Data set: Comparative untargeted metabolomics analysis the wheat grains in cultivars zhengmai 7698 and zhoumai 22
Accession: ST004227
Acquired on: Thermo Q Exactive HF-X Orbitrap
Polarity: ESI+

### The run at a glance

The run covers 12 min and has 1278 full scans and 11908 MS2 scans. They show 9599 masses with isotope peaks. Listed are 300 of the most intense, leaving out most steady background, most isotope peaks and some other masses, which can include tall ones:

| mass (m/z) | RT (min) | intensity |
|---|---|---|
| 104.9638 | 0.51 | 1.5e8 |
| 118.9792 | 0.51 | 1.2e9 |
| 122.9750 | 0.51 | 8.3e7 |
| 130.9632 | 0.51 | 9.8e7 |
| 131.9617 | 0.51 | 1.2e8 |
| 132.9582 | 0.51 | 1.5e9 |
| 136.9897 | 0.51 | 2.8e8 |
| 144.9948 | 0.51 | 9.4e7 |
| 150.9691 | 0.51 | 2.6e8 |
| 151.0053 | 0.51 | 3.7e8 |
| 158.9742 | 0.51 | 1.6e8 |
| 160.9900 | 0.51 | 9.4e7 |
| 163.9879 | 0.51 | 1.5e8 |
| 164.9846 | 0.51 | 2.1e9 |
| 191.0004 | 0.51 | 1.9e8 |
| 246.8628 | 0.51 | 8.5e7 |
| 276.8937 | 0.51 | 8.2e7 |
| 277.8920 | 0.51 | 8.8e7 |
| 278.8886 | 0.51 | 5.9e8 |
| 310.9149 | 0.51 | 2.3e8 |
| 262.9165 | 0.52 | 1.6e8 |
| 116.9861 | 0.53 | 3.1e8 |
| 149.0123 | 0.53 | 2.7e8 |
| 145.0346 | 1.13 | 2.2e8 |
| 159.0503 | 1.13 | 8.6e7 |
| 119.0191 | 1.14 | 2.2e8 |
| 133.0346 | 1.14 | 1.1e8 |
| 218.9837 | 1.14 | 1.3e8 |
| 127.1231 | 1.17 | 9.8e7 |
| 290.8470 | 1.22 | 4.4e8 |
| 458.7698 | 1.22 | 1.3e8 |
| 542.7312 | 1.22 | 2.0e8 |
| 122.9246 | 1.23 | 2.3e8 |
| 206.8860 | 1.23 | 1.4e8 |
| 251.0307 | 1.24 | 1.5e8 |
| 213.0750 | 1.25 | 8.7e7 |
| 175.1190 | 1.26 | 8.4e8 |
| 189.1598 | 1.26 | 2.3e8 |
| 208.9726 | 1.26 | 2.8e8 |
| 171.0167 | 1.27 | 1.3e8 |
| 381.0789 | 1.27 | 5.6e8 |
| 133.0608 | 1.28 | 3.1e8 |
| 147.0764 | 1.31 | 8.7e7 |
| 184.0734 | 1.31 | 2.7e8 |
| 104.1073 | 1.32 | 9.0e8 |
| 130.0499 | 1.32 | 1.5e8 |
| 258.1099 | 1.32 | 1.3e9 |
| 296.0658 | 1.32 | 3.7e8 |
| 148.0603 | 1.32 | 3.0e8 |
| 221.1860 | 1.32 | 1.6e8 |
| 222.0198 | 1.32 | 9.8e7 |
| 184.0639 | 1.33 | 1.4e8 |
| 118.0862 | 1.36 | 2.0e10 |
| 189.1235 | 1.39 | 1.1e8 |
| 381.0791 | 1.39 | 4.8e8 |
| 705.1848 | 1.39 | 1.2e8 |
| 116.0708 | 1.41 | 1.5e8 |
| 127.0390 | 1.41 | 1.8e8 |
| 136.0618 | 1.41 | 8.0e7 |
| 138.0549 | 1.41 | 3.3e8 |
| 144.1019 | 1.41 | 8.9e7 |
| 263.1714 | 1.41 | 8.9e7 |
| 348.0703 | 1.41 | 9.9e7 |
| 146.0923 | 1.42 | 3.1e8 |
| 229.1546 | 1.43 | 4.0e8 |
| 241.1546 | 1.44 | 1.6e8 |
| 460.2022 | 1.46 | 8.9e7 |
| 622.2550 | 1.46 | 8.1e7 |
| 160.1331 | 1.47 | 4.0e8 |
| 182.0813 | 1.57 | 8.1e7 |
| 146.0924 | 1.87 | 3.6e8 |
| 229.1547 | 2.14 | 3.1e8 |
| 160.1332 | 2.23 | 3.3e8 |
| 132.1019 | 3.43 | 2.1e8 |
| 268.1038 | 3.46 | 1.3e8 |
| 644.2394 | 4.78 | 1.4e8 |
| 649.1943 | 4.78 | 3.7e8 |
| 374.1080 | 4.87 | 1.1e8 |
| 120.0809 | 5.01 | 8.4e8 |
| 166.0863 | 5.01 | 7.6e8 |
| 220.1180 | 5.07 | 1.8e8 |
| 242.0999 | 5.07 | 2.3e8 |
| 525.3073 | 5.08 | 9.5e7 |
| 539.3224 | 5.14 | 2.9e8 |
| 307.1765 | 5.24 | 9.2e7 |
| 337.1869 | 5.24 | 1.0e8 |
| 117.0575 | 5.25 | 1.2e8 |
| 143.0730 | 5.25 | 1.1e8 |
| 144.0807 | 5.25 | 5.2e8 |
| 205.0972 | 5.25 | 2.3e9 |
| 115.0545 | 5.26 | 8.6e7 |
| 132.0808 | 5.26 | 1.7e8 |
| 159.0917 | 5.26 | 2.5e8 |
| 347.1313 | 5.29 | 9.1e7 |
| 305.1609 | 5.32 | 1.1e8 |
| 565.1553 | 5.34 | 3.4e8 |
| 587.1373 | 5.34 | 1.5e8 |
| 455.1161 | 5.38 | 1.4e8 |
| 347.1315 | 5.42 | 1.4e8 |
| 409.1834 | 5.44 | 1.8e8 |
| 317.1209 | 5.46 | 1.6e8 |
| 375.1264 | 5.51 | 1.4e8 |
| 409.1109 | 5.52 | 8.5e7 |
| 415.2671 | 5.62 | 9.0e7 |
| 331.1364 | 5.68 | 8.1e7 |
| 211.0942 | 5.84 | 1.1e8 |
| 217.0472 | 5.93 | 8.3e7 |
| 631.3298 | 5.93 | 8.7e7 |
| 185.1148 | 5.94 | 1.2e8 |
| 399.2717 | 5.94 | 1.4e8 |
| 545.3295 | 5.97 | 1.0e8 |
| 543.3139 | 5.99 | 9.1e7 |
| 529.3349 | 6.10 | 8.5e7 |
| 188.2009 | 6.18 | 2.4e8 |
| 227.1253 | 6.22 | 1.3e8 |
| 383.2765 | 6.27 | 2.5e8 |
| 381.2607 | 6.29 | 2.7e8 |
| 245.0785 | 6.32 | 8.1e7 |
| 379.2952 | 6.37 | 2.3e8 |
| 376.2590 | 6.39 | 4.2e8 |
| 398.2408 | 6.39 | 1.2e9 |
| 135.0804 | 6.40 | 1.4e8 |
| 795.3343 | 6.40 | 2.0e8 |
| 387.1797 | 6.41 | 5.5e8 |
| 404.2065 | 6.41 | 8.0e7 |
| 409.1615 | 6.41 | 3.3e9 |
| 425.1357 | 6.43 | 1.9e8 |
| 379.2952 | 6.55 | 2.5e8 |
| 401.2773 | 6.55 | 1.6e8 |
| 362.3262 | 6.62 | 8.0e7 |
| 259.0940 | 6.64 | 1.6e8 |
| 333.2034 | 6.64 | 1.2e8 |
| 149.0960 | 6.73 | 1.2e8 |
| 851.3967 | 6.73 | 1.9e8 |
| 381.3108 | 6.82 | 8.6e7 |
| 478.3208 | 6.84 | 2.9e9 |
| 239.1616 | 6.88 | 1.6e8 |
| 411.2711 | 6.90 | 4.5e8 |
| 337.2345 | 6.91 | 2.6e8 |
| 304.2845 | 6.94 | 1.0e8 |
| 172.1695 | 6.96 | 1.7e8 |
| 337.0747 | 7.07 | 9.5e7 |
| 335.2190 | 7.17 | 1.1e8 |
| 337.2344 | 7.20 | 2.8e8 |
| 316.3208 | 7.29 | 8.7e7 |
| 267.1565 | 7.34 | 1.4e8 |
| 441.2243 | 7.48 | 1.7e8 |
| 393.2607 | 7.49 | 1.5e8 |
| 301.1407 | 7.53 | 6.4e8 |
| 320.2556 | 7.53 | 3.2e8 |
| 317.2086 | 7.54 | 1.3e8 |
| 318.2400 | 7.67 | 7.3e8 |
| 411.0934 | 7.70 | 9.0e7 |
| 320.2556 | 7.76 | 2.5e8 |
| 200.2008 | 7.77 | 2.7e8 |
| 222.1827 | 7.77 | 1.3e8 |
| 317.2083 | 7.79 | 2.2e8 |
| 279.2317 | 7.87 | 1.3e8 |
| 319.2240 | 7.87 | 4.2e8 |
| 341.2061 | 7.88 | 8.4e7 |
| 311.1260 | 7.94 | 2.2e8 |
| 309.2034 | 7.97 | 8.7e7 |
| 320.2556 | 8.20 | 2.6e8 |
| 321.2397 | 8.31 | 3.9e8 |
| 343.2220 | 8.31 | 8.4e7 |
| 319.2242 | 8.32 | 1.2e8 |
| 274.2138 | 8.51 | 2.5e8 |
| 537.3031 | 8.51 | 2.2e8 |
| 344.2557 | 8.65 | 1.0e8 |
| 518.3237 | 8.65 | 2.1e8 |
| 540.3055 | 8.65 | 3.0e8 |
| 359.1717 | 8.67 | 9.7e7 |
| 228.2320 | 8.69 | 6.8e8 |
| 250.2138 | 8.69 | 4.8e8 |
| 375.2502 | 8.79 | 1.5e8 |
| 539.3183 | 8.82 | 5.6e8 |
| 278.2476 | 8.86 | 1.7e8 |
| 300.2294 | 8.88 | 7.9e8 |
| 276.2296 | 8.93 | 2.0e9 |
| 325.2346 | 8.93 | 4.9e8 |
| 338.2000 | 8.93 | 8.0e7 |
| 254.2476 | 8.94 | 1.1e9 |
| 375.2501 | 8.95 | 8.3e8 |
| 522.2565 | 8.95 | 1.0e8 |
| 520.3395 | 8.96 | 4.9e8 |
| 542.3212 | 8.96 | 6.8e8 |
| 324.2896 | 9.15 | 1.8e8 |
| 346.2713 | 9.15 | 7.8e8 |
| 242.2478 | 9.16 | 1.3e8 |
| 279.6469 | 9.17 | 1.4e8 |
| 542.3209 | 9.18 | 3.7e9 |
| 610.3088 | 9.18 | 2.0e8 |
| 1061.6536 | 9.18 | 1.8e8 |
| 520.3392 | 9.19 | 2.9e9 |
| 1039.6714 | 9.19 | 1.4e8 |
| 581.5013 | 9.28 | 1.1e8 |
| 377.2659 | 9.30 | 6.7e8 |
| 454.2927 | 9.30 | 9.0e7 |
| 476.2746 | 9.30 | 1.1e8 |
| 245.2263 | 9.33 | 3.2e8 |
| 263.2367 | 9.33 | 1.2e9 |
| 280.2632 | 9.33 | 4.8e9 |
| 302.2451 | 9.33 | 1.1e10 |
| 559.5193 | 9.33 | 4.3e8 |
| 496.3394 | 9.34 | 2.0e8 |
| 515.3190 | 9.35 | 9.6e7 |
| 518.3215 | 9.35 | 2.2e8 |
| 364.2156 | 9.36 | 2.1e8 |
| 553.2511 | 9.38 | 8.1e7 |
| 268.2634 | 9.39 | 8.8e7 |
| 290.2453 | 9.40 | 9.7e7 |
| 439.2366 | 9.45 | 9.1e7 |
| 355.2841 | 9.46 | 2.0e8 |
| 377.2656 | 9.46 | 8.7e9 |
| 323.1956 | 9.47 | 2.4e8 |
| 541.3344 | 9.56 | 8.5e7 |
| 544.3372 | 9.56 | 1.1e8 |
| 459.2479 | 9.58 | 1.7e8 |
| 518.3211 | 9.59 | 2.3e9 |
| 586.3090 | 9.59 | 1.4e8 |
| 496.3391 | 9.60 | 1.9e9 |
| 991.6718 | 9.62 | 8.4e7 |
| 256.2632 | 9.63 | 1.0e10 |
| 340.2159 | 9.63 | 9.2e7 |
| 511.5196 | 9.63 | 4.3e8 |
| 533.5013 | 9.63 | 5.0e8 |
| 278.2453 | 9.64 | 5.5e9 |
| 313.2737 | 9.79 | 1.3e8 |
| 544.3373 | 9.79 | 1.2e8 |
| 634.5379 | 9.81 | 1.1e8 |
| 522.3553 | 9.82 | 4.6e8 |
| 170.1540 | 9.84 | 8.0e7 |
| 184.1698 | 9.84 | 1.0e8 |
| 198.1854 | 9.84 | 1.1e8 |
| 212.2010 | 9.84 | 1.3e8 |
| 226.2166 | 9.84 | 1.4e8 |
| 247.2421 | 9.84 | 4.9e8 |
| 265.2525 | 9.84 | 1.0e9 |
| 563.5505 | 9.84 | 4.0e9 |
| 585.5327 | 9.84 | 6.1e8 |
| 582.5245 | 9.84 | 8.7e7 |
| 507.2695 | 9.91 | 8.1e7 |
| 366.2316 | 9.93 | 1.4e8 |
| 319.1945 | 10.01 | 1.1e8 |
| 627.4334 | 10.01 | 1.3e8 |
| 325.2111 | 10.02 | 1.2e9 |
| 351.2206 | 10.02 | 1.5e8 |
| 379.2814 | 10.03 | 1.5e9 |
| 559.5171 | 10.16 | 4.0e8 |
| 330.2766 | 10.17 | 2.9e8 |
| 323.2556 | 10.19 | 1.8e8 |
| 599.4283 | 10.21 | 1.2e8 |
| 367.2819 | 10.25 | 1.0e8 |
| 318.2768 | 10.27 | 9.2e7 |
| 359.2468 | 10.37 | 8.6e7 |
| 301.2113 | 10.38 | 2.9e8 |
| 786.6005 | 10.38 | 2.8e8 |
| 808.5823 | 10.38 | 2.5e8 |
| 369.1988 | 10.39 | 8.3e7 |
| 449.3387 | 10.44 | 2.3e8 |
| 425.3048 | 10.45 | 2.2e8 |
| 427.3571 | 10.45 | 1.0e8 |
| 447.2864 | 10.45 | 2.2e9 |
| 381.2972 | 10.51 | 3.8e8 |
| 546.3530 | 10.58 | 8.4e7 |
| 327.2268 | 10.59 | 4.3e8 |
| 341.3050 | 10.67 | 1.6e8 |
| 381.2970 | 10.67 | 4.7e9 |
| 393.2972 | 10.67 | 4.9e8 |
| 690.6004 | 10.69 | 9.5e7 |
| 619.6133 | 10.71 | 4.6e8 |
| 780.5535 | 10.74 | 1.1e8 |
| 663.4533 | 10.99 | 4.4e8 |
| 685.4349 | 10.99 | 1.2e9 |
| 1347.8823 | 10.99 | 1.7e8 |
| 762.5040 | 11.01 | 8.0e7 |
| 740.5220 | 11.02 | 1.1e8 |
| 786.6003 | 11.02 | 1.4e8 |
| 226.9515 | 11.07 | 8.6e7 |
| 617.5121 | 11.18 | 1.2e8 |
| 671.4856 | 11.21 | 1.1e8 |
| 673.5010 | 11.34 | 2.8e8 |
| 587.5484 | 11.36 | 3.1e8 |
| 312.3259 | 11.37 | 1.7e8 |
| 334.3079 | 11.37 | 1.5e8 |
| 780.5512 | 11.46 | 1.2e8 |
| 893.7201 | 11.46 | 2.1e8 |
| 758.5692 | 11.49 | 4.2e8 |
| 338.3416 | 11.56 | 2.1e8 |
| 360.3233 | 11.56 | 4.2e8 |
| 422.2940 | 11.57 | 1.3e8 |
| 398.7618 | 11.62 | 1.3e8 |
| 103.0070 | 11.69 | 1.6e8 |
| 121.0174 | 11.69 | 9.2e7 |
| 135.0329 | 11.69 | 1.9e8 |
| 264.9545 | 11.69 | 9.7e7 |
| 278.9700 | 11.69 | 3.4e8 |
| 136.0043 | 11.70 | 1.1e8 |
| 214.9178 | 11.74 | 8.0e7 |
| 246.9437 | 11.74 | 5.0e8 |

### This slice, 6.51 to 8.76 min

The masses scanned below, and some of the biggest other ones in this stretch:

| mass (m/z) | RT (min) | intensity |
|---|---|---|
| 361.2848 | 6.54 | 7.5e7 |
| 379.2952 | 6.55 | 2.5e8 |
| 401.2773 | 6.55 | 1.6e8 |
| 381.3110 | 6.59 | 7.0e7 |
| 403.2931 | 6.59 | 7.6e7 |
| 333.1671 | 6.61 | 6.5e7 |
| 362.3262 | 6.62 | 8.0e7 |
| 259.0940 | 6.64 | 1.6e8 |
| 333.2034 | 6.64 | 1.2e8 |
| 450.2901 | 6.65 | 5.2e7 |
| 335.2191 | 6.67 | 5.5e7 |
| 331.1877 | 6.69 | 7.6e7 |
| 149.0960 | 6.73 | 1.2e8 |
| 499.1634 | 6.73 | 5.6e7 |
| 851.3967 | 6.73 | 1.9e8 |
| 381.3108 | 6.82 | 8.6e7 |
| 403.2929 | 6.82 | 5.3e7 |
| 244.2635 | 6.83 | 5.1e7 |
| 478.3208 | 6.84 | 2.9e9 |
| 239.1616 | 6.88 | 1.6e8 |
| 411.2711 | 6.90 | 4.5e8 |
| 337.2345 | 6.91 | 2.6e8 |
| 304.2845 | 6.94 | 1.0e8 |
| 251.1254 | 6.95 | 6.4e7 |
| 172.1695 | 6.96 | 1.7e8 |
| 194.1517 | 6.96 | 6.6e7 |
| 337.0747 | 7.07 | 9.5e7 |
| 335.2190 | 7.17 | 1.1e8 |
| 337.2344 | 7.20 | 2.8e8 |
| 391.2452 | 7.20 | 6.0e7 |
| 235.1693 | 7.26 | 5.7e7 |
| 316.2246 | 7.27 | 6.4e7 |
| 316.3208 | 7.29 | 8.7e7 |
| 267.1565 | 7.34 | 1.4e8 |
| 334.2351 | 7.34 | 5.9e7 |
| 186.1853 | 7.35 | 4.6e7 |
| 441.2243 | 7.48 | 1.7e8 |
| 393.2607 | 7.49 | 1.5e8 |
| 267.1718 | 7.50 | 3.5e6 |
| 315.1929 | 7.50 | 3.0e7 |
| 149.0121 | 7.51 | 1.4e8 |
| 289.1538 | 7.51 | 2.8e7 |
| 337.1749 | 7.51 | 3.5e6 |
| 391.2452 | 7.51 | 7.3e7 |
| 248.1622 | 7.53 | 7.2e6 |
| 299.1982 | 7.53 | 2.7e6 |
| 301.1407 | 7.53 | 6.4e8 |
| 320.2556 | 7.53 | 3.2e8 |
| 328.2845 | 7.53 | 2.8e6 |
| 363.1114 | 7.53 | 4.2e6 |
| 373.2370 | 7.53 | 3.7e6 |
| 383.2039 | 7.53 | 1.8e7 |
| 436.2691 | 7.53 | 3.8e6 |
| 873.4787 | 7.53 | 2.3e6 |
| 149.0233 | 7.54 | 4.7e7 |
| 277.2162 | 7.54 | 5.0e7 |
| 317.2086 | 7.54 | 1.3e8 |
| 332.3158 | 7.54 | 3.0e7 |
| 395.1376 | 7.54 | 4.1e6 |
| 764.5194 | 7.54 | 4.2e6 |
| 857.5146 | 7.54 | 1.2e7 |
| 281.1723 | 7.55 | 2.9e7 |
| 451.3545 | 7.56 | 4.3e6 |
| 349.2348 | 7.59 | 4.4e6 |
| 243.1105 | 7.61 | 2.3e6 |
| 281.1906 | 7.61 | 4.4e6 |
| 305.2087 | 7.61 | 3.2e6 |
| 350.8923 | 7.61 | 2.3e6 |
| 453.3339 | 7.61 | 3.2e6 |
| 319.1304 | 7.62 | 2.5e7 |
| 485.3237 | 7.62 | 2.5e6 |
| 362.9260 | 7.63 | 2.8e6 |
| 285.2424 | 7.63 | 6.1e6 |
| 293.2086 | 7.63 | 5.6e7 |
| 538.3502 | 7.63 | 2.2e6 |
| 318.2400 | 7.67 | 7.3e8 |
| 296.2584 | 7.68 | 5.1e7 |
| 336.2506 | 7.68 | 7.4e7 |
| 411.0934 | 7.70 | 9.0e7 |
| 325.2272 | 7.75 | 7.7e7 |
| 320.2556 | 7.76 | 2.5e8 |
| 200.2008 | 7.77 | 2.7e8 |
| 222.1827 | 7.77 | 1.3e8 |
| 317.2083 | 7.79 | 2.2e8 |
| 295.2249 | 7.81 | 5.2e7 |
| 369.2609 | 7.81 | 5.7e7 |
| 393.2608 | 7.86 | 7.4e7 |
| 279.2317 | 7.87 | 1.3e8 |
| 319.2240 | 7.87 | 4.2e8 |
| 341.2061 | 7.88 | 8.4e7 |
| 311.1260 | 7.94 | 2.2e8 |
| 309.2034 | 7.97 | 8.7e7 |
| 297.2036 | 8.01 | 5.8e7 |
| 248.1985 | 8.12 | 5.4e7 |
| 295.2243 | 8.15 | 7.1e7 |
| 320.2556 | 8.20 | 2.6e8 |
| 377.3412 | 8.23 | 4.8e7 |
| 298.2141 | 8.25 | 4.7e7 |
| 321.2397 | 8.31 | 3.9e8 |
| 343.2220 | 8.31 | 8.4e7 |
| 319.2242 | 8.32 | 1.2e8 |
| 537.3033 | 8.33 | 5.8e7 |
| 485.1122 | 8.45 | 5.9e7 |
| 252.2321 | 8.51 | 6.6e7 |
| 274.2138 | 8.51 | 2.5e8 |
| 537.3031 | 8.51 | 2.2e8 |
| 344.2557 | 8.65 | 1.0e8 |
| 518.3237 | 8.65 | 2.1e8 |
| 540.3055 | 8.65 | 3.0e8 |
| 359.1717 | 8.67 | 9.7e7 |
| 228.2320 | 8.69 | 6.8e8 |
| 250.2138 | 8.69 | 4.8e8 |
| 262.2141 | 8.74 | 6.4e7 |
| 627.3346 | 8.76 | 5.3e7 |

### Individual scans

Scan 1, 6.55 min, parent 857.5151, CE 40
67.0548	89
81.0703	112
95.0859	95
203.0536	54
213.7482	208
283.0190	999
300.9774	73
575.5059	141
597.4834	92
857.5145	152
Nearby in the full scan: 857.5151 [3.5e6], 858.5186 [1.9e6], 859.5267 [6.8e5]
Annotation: Ion C43H79NaO13P+, likely [M+Na]+ of C43H79O13P; structure open. This scan alone may not settle the call.
Peak assignments: 67.0548 C5H7+; 81.0703 C6H9+; 95.0859 C7H11+; 203.0536 C6H12NaO6+; 283.0190 C6H13NaO9P+; 575.5059 C37H67O4+; 857.5145 precursor

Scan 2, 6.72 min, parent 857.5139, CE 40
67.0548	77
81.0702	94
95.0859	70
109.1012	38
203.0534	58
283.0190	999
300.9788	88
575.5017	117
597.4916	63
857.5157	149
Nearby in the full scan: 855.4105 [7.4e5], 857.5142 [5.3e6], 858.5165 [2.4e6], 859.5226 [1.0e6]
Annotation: Ion C43H79NaO13P+, likely [M+Na]+ of C43H79O13P; structure open.
Peak assignments: 67.0548 C5H7+; 81.0702 C6H9+; 95.0859 C7H11+; 203.0534 C6H12NaO6+; 283.0190 C6H13NaO9P+; 575.5017 C35H68NaO4+; 597.4916 C39H65O4+; 857.5157 precursor

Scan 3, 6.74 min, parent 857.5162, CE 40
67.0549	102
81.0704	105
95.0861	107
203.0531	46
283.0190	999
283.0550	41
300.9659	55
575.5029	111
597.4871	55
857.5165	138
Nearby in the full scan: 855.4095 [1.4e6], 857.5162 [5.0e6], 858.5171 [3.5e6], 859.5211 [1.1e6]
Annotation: Ion C43H79NaO13P+, likely [M+Na]+ of C43H79O13P; structure open.
Peak assignments: 67.0549 C5H7+; 81.0704 C6H9+; 95.0861 C7H11+; 203.0531 C6H12NaO6+; 283.0190 C6H13NaO9P+; 575.5029 C35H68NaO4+; 857.5165 precursor

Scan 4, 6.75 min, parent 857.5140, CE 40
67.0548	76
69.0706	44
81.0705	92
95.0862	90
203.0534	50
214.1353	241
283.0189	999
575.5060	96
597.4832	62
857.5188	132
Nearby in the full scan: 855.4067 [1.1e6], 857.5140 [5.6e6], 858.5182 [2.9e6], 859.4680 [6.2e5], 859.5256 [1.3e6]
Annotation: Ion C43H79NaO13P+, likely [M+Na]+ of C43H79O13P; structure open. Class: Glycerophospholipids.
Peak assignments: 67.0548 C5H7+; 69.0706 C5H9+; 81.0705 C6H9+; 95.0862 C7H11+; 203.0534 C6H12NaO6+; 214.1353 C15H18O+•; 283.0189 C6H13NaO9P+; 575.5060 C37H67O4+; 857.5188 precursor

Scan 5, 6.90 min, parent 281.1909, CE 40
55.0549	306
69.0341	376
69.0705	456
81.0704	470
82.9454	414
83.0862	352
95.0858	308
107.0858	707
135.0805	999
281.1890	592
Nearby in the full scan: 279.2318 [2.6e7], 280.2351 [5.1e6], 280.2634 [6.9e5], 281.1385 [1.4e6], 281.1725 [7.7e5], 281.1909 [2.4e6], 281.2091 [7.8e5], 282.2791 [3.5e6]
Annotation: Small ions: 135.0805 C9H11O+, 107.0858 C8H11+, 95.0858 C7H11+, 83.0862 C6H11+, 81.0704 C6H9+, 69.0705 C5H9+, 69.0341 C4H5O+, 55.0549 C4H7+. Ranked ion formulas (unconfirmed): C20H25O+, score 0.40. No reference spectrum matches. The spectrum may be mixed.

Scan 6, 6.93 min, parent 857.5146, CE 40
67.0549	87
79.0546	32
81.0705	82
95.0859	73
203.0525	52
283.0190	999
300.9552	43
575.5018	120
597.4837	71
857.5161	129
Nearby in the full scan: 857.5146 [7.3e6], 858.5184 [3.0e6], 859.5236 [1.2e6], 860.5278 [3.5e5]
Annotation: Ion C43H79NaO13P+, likely [M+Na]+ of C43H79O13P; structure open.
Peak assignments: 67.0549 C5H7+; 81.0705 C6H9+; 95.0859 C7H11+; 203.0525 C6H12NaO6+; 283.0190 C6H13NaO9P+; 575.5018 C35H68NaO4+; 857.5161 precursor

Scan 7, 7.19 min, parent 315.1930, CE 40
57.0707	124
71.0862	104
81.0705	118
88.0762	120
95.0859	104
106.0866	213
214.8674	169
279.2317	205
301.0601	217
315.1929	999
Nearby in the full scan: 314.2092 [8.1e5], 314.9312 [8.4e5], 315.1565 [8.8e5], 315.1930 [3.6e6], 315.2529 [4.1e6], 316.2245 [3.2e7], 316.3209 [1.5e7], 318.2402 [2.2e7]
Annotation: Small ions: 106.0866 C4H12NO2+, 95.0859 C7H11+, 88.0762 C4H10NO+, 81.0705 C6H9+, 71.0862 C5H11+. No formula scored well. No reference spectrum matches. The spectrum may be mixed.

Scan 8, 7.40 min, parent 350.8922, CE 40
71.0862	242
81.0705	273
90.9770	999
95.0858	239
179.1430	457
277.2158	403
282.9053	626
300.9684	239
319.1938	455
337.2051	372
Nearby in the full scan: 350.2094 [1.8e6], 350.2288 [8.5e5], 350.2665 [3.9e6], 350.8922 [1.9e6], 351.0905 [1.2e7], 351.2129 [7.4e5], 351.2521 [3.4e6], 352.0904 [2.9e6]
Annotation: Small ions: 95.0858 C7H11+, 81.0705 C6H9+, 71.0862 C5H11+. No formula scored well. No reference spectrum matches. The spectrum may be mixed.

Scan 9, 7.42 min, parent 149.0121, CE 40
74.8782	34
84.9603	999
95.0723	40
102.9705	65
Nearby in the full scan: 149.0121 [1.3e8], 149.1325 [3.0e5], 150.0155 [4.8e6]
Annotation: Likely inorganic or metal-containing ion.

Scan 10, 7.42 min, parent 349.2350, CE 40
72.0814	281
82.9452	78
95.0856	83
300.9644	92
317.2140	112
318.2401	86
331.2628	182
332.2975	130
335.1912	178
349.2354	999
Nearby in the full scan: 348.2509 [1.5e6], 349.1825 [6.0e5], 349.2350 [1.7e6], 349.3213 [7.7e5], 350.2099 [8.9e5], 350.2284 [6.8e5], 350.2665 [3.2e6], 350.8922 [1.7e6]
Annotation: Best ion formula, uncertain: C19H34NaO4+. This scan alone may not settle the call. The spectrum may be mixed.

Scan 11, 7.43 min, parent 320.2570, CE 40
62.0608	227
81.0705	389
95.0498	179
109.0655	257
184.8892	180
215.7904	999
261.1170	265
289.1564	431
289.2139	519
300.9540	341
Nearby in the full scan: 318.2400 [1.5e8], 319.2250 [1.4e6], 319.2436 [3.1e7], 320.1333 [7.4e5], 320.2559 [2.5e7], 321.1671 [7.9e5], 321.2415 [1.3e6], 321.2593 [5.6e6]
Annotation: Small ions: 109.0655 C7H9O+, 95.0498 C6H7O+, 81.0705 C6H9+. No formula scored well. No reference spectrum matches.

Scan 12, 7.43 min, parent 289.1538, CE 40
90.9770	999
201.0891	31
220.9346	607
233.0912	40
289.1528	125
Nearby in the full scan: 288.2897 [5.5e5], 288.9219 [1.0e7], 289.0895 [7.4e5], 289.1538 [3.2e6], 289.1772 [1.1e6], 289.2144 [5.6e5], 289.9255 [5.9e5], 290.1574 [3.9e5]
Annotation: Best ion formula, uncertain: C12H27NaO4P+. Much of the strong signal is not assigned to this ion. The spectrum may be mixed.

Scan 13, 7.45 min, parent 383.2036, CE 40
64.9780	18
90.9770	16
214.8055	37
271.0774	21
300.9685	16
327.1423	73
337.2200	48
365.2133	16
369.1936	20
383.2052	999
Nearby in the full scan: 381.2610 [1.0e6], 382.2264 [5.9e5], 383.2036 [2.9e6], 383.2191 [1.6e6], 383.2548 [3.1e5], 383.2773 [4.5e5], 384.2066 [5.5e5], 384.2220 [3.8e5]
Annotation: [M+Na]+ of C18H32O7; best candidate, uncertain: Tributyl citrate, CCCCOC(=O)CC(O)(CC(=O)OCCCC)C(=O)OCCCC.

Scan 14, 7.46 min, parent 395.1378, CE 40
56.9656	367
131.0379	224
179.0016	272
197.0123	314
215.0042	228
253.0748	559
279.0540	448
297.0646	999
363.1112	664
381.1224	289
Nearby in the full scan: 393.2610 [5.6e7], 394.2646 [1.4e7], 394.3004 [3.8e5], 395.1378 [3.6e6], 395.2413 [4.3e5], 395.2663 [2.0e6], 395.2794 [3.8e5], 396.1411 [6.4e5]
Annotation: Reads as calcium adduct ion (CaC18H27O7+).

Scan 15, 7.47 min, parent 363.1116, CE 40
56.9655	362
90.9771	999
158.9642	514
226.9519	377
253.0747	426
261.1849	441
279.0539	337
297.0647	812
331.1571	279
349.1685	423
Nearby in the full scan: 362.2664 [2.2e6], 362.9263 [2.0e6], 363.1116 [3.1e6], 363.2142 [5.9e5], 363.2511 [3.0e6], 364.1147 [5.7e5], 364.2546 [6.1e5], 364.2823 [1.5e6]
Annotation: No formula scored well. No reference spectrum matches. The spectrum may be mixed.

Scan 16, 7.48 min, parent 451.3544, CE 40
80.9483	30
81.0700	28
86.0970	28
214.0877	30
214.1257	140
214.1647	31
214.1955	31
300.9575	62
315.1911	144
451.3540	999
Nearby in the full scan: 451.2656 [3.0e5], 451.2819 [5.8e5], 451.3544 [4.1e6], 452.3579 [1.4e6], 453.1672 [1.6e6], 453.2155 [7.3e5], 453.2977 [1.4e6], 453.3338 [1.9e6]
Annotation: Small ions: 86.0970 C5H12N+, 81.0700 C6H9+. Commonly read as 86.0970 (leucine or isoleucine immonium), though other structures fit. No formula scored well. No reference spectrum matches.

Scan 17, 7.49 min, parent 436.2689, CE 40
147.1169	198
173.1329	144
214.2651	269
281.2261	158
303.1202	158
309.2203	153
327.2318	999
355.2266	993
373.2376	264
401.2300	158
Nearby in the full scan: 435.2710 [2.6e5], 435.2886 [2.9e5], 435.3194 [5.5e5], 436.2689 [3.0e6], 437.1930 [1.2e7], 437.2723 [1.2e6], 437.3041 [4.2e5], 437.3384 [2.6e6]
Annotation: Ion C24H38NO6+, likely [M+NH4]+ of C24H34O6; structure open.
Peak assignments: 147.1169 C11H15+; 173.1329 C13H17+; 327.2318 C22H31O2+; 355.2266 C23H31O3+; 373.2376 C23H33O4+ loss of CH5NO2
Chance of each structure for C24H34O6 [M+NH4]+: CC(C)C1=CC23CCC4C(C)(C(=O)O)CCCC4(C)C2CC1C(C(=O)O)C3C(=O)O (36%); CC(C)C1=CC23CCC4C(C)(C(=O)O)CCCC4(C)C2CC1C(OC=O)C3C(=O)O (6%); CC(C)C12C=C3C(CC4C(C)(C(=O)O)CCCC4(C)C3CC1)C(C(=O)O)C2C(=O)O (4%); something else (54%)

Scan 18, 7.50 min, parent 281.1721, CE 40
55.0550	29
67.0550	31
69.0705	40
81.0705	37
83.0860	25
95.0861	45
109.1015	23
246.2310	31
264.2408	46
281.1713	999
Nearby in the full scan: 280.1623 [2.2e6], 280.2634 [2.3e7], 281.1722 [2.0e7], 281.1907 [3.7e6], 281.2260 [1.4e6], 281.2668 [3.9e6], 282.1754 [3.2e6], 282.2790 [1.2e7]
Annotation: Small ions: 109.1015 C8H13+, 95.0861 C7H11+, 83.0860 C6H11+, 81.0705 C6H9+, 69.0705 C5H9+, 67.0550 C5H7+, 55.0550 C4H7+. No formula scored well. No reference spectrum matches.

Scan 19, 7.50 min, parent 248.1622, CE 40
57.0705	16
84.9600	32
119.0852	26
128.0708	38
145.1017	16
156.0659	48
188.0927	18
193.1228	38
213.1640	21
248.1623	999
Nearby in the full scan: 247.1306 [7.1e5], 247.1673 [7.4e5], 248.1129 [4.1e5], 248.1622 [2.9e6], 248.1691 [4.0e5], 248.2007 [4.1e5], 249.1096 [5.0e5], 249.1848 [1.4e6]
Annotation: Small ions: 128.0708 C6H10NO2+, 57.0705 C4H9+. No formula scored well. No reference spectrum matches.

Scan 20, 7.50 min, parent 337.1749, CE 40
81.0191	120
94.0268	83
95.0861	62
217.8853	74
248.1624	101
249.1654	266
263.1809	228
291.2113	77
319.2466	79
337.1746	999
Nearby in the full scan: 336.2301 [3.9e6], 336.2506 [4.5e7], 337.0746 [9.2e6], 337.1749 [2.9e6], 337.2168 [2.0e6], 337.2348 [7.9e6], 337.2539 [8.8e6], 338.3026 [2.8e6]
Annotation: Small ions: 95.0861 C7H11+. No formula scored well. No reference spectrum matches. The spectrum may be mixed.

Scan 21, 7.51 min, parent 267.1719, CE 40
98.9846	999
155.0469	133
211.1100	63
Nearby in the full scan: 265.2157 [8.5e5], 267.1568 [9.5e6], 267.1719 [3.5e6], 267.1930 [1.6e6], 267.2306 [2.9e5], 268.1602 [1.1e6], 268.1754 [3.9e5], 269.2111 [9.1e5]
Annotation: Putatively Tributyl phosphate (C12H27O4P, [M+H]+): CCCCOP(=O)(OCCCC)OCCCC.
Peak assignments: 98.9846 H4O4P+; 155.0469 C4H12O4P+; 211.1100 C8H20O4P+ loss of C4H8

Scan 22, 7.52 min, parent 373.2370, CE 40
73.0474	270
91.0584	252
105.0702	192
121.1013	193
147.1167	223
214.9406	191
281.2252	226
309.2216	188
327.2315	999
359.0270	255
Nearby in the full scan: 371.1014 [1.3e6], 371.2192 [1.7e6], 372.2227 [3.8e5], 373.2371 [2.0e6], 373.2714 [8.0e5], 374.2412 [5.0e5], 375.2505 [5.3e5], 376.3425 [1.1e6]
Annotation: Elutes with scan 17, which has this ion among its fragments, so it may be a piece broken off in the ion source. Going by this scan only: Mass differences fit CH2O2 to 327.2315, CH2O2 + H2O to 309.2216. Small ions: 147.1167 C11H15+, 121.1013 C9H13+, 105.0702 C8H9+. No formula scored well. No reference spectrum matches.

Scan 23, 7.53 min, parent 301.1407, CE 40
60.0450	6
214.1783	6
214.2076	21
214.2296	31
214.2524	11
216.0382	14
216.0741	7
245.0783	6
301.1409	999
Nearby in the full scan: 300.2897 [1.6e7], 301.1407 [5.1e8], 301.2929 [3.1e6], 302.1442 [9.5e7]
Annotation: Best ion formula, uncertain: C16H22NaO4+. May be an in-source fragment.

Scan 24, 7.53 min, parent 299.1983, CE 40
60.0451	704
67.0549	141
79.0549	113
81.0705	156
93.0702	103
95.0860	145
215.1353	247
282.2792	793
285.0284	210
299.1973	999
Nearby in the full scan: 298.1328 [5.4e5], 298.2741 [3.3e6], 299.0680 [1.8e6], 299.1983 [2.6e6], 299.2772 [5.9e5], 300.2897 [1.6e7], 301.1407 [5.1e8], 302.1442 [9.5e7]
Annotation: Small ions: 95.0860 C7H11+, 93.0702 C7H9+, 81.0705 C6H9+, 79.0549 C6H7+, 67.0549 C5H7+, 60.0451 C2H6NO+. No formula scored well. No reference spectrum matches. The spectrum may be mixed.

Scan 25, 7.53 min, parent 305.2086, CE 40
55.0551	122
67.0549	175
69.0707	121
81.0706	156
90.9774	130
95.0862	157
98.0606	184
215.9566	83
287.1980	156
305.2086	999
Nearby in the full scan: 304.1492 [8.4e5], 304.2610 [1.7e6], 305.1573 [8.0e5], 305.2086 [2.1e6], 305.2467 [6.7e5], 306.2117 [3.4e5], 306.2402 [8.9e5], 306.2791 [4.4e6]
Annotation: Mass differences fit H2O to 287.1980. Small ions: 98.0606 C5H8NO+, 95.0862 C7H11+, 81.0706 C6H9+, 67.0549 C5H7+. No formula scored well. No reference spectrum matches.

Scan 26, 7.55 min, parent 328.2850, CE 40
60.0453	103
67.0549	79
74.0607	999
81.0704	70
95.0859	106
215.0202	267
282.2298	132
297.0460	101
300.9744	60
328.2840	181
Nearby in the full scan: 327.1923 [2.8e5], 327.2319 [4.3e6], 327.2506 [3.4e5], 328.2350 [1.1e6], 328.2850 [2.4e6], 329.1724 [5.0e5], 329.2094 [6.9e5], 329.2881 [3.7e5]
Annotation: The ion is C19H38NO3+.
Peak assignments: 60.0453 C2H6NO+; 67.0549 C5H7+; 74.0607 C3H8NO+; 81.0704 C6H9+; 95.0859 C7H11+; 328.2840 precursor

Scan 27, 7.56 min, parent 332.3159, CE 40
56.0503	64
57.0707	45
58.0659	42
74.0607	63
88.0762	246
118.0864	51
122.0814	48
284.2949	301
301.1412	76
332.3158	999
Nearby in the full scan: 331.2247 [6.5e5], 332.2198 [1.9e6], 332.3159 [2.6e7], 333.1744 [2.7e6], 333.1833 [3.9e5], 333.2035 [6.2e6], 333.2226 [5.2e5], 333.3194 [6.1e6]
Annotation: The ion is C19H42NO3+. Class: Organonitrogen compounds.
Peak assignments: 56.0503 C3H6N+; 57.0707 C4H9+; 58.0659 C3H8N+; 74.0607 C3H8NO+; 88.0762 C4H10NO+; 118.0864 C5H12NO2+; 122.0814 C4H12NO3+; 284.2949 C18H38NO+ loss of CH4O2; 332.3158 precursor
Chance of each structure for C19H42NO3 [M]+: CCCCCCCCCCCCCCC[N+](O)(CCO)CCO (in silico) (14%); something else (86%)

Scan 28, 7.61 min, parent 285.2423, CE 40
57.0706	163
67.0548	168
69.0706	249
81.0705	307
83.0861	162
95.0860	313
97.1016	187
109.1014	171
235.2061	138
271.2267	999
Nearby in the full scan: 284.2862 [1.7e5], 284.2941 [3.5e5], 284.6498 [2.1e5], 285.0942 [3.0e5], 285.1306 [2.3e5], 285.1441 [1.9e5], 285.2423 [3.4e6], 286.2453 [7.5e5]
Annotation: Ion C17H33O3+, likely [M+H]+ of C17H32O3; structure open.
Peak assignments: 57.0706 C4H9+; 67.0548 C5H7+; 69.0706 C5H9+; 81.0705 C6H9+; 83.0861 C6H11+; 95.0860 C7H11+; 97.1016 C7H13+; 109.1014 C8H13+; 235.2061 C16H27O+; 271.2267 C16H31O3+ loss of CH2
Chance of each structure for C17H32O3 [M+H]+: methyl 12-oxohexadecanoate, CCCCC(=O)CCCCCCCCCCC(=O)OC (10%); methyl 11-oxohexadecanoate, CCCCCC(=O)CCCCCCCCCC(=O)OC (3%); something else (87%)

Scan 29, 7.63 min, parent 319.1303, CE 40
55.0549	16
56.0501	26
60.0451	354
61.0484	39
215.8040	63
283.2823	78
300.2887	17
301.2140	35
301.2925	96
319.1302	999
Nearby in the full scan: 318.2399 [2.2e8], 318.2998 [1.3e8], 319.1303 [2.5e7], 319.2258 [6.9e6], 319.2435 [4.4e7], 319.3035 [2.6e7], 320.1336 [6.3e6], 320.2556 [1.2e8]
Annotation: The ion is C19H20NaO3+. Another ion of the same compound would help confirm this. The spectrum may be mixed.

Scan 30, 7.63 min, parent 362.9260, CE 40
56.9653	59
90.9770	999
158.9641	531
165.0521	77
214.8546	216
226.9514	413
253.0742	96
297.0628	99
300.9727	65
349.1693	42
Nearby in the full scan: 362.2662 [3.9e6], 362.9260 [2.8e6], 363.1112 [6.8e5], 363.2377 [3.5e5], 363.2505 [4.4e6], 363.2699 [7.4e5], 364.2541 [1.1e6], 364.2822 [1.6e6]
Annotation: Likely salt cluster ion. The spectrum may be mixed.

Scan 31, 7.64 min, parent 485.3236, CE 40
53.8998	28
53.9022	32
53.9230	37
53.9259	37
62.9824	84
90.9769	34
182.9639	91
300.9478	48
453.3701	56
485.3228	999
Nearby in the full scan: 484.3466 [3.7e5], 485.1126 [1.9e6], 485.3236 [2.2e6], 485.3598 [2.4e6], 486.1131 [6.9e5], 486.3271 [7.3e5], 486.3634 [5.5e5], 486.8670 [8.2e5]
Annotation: No formula scored well. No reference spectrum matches. The spectrum may be mixed.

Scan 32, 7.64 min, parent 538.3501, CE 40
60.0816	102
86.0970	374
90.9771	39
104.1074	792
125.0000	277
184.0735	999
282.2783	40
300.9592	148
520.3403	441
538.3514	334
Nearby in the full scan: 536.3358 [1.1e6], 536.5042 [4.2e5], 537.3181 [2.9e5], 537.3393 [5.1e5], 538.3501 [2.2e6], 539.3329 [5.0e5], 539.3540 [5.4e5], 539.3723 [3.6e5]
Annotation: Likely the lipid LPC 18:1;O (C26H52NO8P, [M+H]+).
Peak assignments: 60.0816 C3H10N+; 86.0970 C5H12N+; 104.1074 C5H14NO+; 125.0000 C2H6O4P+; 184.0735 C5H15NO4P+; 520.3403 C26H51NO7P+ loss of H2O; 538.3514 precursor

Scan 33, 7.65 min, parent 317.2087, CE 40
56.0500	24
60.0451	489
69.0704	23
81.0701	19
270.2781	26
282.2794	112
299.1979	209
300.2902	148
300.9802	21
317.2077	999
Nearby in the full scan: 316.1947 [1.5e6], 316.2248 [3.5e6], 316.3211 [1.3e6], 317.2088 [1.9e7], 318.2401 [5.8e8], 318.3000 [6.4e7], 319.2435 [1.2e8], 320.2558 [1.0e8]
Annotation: Mass differences fit H2O to 299.1979. Small ions: 60.0451 C2H6NO+. No formula scored well. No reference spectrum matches.

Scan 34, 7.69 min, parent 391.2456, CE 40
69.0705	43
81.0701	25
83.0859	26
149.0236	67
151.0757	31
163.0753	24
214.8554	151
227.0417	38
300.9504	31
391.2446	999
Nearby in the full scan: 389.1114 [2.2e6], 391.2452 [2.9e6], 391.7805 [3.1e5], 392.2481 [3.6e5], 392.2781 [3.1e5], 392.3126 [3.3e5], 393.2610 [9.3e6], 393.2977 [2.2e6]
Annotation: Small ions: 83.0859 C6H11+, 81.0701 C6H9+, 69.0705 C5H9+. No formula scored well. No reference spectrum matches.

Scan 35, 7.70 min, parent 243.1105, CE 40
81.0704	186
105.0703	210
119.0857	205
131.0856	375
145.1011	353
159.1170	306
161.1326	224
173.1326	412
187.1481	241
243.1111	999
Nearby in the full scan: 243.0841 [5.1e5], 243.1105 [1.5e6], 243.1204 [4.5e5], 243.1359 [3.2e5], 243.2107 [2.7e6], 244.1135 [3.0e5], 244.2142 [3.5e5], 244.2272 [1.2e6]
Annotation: The ion is C12H16N2NaO2+. Another ion of the same compound would help confirm this. The spectrum may be mixed.
Peak assignments: 81.0704 C6H9+; 105.0703 C8H9+; 119.0857 C9H11+; 131.0856 C10H11+; 145.1011 C11H13+ loss of CH3N2NaO2; 159.1170 C12H15+ loss of HN2NaO2; 243.1111 precursor

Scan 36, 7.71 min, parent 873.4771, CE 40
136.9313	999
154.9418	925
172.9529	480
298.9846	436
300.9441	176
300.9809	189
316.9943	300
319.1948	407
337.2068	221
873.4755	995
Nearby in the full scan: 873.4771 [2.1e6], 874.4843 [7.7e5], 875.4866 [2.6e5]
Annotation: No formula scored well. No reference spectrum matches.

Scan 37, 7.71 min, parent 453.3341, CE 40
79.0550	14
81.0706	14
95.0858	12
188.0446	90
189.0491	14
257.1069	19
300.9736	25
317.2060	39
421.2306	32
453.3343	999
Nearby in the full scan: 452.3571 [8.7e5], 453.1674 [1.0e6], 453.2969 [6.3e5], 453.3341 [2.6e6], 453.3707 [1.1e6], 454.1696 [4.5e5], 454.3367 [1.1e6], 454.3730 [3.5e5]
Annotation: Small ions: 95.0858 C7H11+, 81.0706 C6H9+, 79.0550 C6H7+. No formula scored well. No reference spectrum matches. The spectrum may be mixed.

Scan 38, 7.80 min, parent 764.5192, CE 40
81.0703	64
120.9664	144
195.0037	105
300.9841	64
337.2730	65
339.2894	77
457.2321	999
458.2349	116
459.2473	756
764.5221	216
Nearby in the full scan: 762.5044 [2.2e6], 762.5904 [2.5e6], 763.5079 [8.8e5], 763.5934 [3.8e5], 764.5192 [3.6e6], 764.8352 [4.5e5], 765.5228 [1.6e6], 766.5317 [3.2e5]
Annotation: Small ions: 81.0703 C6H9+. No formula scored well. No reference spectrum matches.

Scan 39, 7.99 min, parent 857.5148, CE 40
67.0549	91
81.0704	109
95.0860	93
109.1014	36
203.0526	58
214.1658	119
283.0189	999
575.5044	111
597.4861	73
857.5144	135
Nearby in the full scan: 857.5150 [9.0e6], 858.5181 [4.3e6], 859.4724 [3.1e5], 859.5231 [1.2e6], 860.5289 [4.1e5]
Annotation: Ion C43H79NaO13P+, likely [M+Na]+ of C43H79O13P; structure open.
Peak assignments: 67.0549 C5H7+; 81.0704 C6H9+; 95.0860 C7H11+; 203.0526 C6H12NaO6+; 283.0189 C6H13NaO9P+; 857.5144 precursor

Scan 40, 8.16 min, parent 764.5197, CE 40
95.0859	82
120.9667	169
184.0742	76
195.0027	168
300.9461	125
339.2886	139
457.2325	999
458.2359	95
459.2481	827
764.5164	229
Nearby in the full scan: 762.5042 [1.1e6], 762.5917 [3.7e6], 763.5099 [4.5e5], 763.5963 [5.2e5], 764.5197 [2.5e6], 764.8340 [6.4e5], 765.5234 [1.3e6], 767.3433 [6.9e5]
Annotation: Small ions: 95.0859 C7H11+. No formula scored well. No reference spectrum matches.

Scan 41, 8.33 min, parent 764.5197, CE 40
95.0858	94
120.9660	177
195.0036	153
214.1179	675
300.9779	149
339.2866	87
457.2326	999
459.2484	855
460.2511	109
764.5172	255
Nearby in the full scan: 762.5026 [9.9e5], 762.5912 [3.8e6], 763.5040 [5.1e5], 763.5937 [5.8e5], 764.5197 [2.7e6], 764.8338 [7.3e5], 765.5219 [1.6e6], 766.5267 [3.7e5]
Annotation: Small ions: 95.0858 C7H11+. No formula scored well. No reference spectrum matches.

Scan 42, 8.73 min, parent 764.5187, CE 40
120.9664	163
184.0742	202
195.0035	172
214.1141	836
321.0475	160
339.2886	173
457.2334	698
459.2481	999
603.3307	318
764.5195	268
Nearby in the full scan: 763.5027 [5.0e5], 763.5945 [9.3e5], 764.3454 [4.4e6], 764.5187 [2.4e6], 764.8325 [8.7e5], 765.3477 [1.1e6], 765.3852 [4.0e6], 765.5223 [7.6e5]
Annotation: No formula scored well. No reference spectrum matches. The spectrum may be mixed.

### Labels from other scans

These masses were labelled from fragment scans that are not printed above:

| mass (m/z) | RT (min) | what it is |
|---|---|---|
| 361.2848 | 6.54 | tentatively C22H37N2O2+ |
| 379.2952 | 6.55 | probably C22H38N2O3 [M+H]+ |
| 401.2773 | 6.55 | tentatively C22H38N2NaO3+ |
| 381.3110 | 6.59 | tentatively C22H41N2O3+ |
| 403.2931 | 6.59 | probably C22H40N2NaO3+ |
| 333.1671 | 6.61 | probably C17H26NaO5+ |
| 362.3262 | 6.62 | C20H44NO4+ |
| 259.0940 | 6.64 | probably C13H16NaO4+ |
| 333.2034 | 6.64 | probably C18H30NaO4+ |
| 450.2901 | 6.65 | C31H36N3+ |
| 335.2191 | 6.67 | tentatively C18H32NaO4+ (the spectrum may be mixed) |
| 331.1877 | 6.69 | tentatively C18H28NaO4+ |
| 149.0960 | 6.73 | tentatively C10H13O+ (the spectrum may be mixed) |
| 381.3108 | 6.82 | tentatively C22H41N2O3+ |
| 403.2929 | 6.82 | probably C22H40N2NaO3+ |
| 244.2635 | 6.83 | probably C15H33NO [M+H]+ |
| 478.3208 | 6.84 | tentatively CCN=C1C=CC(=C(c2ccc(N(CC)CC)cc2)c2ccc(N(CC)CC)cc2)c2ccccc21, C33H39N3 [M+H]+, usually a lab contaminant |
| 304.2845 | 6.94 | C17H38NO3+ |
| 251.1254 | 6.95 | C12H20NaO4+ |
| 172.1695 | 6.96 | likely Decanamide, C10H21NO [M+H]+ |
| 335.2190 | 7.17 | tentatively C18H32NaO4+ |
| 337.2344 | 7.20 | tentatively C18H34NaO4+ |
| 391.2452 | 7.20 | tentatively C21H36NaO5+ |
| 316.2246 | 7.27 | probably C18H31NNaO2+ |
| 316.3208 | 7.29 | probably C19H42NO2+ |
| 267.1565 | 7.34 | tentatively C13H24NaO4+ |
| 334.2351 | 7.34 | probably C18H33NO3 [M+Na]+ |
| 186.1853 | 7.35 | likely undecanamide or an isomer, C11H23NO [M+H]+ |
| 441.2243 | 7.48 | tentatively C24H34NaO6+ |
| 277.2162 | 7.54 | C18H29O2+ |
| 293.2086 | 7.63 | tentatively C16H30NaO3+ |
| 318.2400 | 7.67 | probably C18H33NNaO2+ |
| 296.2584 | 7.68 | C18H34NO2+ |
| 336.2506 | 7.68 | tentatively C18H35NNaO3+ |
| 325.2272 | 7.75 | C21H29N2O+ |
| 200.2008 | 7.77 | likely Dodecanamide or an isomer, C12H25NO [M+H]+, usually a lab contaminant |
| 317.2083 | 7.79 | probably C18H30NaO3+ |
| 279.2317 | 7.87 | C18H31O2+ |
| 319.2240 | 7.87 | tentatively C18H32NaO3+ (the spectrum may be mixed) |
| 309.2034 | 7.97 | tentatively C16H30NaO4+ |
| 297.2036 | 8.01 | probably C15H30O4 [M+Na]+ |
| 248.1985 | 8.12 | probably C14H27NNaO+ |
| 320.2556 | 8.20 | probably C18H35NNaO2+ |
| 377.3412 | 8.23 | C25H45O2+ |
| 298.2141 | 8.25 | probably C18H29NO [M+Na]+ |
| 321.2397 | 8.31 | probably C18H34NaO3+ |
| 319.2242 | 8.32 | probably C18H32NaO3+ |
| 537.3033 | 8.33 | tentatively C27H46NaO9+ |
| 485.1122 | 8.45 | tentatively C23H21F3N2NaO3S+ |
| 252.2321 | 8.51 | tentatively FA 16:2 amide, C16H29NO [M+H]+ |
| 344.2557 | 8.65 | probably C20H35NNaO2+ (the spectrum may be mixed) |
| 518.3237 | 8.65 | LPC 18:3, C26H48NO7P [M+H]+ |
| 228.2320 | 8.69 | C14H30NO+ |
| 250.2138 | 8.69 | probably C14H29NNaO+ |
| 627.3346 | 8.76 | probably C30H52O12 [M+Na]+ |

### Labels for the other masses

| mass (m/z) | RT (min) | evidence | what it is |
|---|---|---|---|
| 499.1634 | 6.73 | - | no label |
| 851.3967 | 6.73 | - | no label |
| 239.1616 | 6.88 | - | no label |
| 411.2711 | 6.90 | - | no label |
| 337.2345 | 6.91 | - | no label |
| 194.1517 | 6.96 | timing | probably [M+Na]+ of the molecule that gives 172.1695 (likely Decanamide) |
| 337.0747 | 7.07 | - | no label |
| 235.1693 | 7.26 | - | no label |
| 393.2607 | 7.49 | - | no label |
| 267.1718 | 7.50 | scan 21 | putatively Tributyl phosphate, C12H27O4P [M+H]+, usually a lab contaminant |
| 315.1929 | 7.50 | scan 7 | no label |
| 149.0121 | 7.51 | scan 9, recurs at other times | probably an inorganic or metal-containing ion (perhaps background, or a peak's tail) |
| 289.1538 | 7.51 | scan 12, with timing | probably [M+Na]+ of the molecule that gives 267.1718 (putatively Tributyl phosphate), usually a lab contaminant |
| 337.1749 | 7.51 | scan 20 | no label |
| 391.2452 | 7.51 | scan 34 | no label |
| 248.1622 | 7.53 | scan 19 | no label |
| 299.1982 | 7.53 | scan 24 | no label |
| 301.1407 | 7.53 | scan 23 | tentatively C16H22NaO4+ |
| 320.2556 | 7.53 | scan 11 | no label |
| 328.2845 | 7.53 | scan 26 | C19H38NO3+ |
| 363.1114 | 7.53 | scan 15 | no label |
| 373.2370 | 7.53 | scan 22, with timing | probably an in-source fragment of the molecule that gives 436.2691 (C24H34O6) |
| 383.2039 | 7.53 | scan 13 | tentatively Tributyl citrate, C18H32O7 [M+Na]+, usually a lab contaminant |
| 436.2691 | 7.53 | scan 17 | probably C24H34O6 [M+NH4]+ |
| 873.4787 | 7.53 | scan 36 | no label |
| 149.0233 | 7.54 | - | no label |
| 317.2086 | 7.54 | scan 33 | no label |
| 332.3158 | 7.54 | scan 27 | C19H42NO3+ |
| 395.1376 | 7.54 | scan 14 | probably a calcium adduct ion |
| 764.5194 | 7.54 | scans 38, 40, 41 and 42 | no label |
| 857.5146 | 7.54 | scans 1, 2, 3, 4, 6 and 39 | probably C43H79O13P [M+Na]+ |
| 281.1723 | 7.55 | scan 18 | no label |
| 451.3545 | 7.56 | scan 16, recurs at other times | no label (perhaps background, or a peak's tail) |
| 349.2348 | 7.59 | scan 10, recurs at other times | tentatively C19H34NaO4+ (the spectrum may be mixed) (perhaps background, or a peak's tail) |
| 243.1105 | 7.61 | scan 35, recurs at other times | probably C12H16N2NaO2+ (the spectrum may be mixed) (perhaps background, or a peak's tail) |
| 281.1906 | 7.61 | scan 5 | no label |
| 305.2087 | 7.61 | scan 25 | no label |
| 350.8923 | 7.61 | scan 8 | no label |
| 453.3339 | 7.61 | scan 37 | no label |
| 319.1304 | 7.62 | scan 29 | probably C19H20NaO3+ (the spectrum may be mixed) |
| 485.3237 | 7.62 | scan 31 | no label |
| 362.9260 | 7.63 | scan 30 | probably a salt cluster ion |
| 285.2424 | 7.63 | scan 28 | probably C17H32O3 [M+H]+ |
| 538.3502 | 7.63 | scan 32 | likely LPC 18:1;O, C26H52NO8P [M+H]+ |
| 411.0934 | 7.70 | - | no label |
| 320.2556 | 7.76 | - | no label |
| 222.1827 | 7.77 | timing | probably [M+Na]+ of the molecule that gives 200.2008 (likely Dodecanamide or an isomer), usually a lab contaminant |
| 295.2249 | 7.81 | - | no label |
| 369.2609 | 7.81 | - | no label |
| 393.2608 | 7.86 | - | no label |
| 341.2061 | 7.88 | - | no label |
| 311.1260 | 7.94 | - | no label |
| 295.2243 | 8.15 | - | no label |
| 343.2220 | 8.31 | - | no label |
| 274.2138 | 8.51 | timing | probably [M+Na]+ of the molecule that gives 252.2321 (tentatively FA 16:2 amide) |
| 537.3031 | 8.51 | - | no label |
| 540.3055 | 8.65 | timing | probably [M+Na]+ of the molecule that gives 518.3237 (LPC 18:3) |
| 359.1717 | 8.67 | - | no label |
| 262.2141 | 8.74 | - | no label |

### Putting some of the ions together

- At 6.96 min, 2 masses probably come from one molecule, likely Decanamide (C10H21NO): 172.1695 [M+H]+ and 194.1517 [M+Na]+.
- At 7.50 min, 2 masses probably come from one molecule, putatively Tributyl phosphate (C12H27O4P), usually a lab contaminant: 267.1718 [M+H]+ and 289.1538 [M+Na]+.
- At 7.53 min, 2 masses probably come from one molecule, C24H34O6: 436.2691 [M+NH4]+ and 373.2370 fragment.
- At 7.77 min, 2 masses probably come from one molecule, likely Dodecanamide or an isomer (C12H25NO), usually a lab contaminant: 200.2008 [M+H]+ and 222.1827 [M+Na]+.
- At 8.51 min, 2 masses probably come from one molecule, tentatively FA 16:2 amide (C16H29NO): 252.2321 [M+H]+ and 274.2138 [M+Na]+.
- At 8.65 min, 2 masses probably come from one molecule, LPC 18:3 (C26H48NO7P): 518.3237 [M+H]+ and 540.3055 [M+Na]+.